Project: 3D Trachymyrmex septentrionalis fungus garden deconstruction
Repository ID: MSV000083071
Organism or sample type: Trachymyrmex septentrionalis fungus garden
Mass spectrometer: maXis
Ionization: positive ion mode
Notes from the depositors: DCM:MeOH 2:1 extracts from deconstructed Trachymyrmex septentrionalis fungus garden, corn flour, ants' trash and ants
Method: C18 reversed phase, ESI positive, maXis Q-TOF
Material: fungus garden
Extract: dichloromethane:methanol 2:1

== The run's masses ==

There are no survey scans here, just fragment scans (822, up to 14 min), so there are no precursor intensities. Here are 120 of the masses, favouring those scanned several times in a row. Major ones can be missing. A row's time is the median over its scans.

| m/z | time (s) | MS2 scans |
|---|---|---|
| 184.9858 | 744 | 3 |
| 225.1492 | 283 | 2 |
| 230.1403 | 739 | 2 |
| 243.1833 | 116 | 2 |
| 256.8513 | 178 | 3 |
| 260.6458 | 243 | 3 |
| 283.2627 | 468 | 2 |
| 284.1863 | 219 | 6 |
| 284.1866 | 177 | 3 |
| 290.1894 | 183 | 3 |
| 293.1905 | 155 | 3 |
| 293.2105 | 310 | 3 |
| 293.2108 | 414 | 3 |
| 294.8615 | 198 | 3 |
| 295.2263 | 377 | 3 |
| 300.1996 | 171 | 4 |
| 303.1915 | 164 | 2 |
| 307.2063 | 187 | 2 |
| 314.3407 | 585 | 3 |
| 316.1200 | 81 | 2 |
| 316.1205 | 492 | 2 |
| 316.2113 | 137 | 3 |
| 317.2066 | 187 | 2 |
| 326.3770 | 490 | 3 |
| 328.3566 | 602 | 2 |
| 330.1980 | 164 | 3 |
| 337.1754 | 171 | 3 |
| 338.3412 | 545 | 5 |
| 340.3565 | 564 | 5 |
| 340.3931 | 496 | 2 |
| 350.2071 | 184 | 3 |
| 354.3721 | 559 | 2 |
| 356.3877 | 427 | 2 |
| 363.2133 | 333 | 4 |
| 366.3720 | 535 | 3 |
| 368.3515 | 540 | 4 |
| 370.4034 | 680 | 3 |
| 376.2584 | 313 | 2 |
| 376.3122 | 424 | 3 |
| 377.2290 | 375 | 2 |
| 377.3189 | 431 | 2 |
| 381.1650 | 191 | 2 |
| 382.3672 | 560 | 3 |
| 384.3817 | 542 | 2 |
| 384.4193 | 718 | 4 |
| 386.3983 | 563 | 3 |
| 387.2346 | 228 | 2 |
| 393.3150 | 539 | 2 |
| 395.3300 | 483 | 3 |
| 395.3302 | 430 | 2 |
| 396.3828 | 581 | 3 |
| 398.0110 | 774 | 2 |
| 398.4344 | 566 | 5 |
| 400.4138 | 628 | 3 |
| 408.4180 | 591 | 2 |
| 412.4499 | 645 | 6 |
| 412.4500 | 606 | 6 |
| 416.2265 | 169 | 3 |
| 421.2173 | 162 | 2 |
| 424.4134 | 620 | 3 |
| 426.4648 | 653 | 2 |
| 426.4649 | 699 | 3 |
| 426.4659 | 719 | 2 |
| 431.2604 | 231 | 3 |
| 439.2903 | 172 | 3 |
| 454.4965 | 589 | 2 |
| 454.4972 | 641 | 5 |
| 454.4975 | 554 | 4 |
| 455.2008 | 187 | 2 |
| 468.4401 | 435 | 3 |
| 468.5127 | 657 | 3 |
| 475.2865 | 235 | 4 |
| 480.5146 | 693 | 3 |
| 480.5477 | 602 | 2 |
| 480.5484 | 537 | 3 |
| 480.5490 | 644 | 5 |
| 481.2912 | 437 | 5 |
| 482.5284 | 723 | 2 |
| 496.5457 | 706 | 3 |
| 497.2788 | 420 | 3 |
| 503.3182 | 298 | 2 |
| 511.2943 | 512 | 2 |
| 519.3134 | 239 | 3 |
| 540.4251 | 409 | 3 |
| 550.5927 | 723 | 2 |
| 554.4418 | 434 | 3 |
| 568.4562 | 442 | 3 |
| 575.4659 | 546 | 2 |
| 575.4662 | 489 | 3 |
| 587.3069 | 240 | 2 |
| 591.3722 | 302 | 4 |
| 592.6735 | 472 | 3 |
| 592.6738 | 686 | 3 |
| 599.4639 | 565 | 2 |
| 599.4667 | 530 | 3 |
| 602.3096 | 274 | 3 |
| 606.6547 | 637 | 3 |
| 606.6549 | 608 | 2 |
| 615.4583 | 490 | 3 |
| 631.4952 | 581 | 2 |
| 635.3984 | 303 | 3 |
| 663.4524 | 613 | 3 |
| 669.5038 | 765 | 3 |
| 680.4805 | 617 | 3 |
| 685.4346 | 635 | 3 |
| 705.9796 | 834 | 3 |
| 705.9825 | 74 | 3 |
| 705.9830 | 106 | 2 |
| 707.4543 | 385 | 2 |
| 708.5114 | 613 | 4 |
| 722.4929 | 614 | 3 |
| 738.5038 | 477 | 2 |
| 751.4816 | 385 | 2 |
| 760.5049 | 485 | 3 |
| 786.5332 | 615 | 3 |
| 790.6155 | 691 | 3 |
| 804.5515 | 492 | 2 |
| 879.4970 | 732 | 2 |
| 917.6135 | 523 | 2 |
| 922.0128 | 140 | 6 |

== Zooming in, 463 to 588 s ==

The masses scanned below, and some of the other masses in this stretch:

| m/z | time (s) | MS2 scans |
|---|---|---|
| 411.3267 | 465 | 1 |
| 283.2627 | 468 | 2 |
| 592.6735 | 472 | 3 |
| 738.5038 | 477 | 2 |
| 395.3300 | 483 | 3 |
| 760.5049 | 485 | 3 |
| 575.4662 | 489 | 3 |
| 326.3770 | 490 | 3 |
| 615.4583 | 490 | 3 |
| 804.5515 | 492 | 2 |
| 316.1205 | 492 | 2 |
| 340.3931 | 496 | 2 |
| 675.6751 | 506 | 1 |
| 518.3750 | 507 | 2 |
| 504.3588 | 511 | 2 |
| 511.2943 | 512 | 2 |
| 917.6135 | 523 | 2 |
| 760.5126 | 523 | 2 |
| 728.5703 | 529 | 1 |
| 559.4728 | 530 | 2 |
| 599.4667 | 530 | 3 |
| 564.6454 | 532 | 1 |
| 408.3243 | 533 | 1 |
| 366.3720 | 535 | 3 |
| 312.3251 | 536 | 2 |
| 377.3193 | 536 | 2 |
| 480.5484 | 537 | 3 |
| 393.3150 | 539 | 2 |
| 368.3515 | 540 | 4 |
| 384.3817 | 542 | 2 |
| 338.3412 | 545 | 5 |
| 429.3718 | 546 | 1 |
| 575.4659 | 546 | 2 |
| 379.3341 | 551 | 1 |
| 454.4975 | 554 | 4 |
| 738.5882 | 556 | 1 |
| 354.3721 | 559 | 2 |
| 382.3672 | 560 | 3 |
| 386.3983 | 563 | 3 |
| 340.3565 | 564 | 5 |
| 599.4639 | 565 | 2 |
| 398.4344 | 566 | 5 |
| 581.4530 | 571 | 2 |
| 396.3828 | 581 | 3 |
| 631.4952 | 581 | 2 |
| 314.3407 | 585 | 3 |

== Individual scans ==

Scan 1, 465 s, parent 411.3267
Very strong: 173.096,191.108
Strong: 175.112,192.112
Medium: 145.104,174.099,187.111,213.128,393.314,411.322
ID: C28H43O2+; most likely C28H42O2 as [M+H]+. No structure assigned.
Candidates, with the chance of each: C=C(CCC(C)C1CCC2C3=C(CCC21C)C1(C)CCC(O)CC1=CC3=O)C(C)C as [M+H]+ (in silico): 0.18 | Ergosterol peroxide, CC(C)C(C)C=CC(C)C1CCC2C1(C)CCC1C23C=CC2(CC(O)CCC12C)OO3 as [M+H-H2O]+: 0.13 | other: 0.69

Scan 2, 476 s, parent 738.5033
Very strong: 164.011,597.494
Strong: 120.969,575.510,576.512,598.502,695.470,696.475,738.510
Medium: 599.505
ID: C39H74NNaO8P+; most likely C39H74NO8P as [M+Na]+. No structure assigned. Likely class: Glycerophospholipids.

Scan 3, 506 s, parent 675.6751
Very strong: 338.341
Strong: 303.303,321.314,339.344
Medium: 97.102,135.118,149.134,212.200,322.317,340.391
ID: Composition C44H87N2O2+; not identified further.

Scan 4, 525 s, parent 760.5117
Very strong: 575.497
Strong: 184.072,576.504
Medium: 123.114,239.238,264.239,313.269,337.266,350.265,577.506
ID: C40H75NO10P+; most likely C40H74NO10P as [M+H]+. No structure assigned. Likely class: Glycerophospholipids.

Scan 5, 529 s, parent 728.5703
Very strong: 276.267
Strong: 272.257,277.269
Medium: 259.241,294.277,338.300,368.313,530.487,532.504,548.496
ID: Composition C41H78NO9+; not identified further. Another ion of the same compound would help confirm this.

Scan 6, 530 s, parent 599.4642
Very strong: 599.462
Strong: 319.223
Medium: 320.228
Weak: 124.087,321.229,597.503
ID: Ion formula probably C36H64NaO5+. Another ion of the same compound would help confirm this.

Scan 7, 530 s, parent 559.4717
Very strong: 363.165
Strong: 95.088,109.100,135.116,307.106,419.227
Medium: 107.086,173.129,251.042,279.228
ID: Ion formula probably C36H63O4+. This scan alone may not settle the call. Some main peaks are unassigned, so the spectrum may be mixed.

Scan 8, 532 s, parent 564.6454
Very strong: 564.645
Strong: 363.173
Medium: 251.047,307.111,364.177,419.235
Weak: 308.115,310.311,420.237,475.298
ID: Ion formula probably C39H82N+. This scan alone may not settle the call.

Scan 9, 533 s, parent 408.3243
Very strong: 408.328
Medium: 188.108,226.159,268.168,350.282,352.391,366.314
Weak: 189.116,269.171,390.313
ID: Ranked ion formulas (unconfirmed): C21H47NO4P+ 0.16. Precursor loses C2H2O to 366.314.

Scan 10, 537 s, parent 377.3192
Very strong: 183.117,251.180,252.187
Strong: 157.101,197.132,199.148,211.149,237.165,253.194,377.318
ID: Peaks explained: 251.180 C19H23+, 237.165 C18H21+, 211.149 C16H19+, 199.148 C15H19+, 183.117 C14H15+, 157.101 C12H13+. Ion formula probably C28H41+.
Candidates, with the chance of each: CC(C)C(C)C=CC(C)C1CC=C2C3=C(CCC21C)C1(C)CCC(O)CC1=CC3 as [M+H-H2O]+: 0.08 | CC(C)C(C)C=CC(C)C1CCC2C3=CC=C4C=CCCC4(C)C3=CCC21C as [M+H]+: 0.07 | other: 0.85

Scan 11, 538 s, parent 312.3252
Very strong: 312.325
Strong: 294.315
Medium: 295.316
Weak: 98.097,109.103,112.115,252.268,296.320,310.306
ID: C20H42NO+; most likely C20H41NO as [M+H]+. No structure assigned.

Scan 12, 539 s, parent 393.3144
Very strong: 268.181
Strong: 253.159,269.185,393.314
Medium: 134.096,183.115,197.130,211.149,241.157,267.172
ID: Ion formula probably C28H41O+. This scan alone may not settle the call.
Candidates for C28H40O [M+H]+, with the chance of each: Ergosta-4,6,8(14),22-tetraen-3-one, CC(C)C(C)C=CC(C)C1CCC2=C3C=CC4=CC(=O)CCC4(C)C3CCC21C: 0.17 | CC(C)C(C)C=CC(C)C1CCC2C3C=CC4=CC(=O)CCC4(C)C3=CCC12C: 0.09 | 24-methylenecholesta-4,6,8(14)-trien-3-one, C=C(CCC(C)C1CCC2=C3C=CC4=CC(=O)CCC4(C)C3CCC21C)C(C)C: 0.04 | other: 0.70

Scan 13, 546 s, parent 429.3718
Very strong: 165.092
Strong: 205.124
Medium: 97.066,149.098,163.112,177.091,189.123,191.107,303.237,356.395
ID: Composition C29H49O2+; not identified further.

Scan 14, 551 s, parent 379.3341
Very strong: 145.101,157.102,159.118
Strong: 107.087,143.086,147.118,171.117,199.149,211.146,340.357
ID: Fragments: 159.118 C12H15+, 157.102 C12H13+, 145.101 C11H13+. Composition C28H43+; not identified further.

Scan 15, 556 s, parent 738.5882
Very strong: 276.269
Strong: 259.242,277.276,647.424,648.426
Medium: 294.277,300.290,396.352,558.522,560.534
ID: C43H80NO8+; most likely C43H79NO8 as [M+H]+. No structure assigned.

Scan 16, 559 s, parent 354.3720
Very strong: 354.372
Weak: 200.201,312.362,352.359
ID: Assigned product ions: 312.362 C21H46N+, 200.201 C12H26NO+. C23H48NO+; most likely C23H47NO as [M+H]+. No structure assigned.
Candidates for C23H47NO [M+H]+, with the chance of each: N-undecyldodecanamide, CCCCCCCCCCCNC(=O)CCCCCCCCCCC: 0.05 | CCCCCCCCCCCCCCCCCCCCCNC(C)=O (in silico): 0.05 | N-icosyl-N-methylacetamide, CCCCCCCCCCCCCCCCCCCCN(C)C(C)=O: 0.03 | other: 0.87

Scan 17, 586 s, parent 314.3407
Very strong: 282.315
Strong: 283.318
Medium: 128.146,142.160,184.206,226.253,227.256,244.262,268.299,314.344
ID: C20H44NO+; most likely C20H43NO as [M+H]+. No structure assigned.

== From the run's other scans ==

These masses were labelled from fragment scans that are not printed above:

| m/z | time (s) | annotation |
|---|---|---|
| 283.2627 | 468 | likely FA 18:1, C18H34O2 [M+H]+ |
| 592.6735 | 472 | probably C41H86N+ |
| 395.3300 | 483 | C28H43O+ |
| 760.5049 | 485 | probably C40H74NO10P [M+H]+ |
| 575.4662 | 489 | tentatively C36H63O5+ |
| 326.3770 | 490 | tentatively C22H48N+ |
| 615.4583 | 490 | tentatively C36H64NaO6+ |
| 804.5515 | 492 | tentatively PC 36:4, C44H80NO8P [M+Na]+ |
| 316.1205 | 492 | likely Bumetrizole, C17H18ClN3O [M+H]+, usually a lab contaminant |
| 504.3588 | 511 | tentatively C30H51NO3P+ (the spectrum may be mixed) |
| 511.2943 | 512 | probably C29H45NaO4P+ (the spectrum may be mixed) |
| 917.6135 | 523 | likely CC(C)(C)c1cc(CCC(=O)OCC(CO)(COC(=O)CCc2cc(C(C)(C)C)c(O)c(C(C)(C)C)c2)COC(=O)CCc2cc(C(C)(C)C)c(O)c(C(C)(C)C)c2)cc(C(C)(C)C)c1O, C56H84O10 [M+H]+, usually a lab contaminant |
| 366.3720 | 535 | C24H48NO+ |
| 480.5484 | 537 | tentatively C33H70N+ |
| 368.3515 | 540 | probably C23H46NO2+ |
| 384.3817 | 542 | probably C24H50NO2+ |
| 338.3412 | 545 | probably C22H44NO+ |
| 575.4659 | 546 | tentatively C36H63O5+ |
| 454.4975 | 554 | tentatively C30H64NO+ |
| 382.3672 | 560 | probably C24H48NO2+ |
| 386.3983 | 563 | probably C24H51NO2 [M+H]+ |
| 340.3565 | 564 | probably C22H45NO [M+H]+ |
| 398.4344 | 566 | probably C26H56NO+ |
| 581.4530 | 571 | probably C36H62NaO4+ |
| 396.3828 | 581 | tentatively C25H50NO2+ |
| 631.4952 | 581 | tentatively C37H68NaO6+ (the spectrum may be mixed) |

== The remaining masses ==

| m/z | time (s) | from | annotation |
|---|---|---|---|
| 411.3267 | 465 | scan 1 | probably C28H42O2 [M+H]+ |
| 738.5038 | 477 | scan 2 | probably C39H74NO8P [M+Na]+ |
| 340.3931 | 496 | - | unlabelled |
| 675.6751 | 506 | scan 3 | C44H87N2O2+ |
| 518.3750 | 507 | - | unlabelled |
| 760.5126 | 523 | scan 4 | probably C40H74NO10P [M+H]+ |
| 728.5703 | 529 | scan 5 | probably C41H78NO9+ |
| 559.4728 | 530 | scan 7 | tentatively C36H63O4+ (the spectrum may be mixed) |
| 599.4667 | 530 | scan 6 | tentatively C36H64NaO5+ |
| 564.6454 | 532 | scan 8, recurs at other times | tentatively C39H82N+ (perhaps background, or a peak's tail) |
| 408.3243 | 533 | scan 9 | unlabelled |
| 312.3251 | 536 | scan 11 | probably C20H41NO [M+H]+ |
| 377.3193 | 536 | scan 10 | tentatively C28H41+ |
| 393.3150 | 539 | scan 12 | tentatively C28H41O+ |
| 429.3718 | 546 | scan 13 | C29H49O2+ |
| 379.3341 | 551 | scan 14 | C28H43+ |
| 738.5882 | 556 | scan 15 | probably C43H79NO8 [M+H]+ |
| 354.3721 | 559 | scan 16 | probably C23H47NO [M+H]+ |
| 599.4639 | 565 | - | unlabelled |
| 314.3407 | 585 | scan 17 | probably C20H43NO [M+H]+ |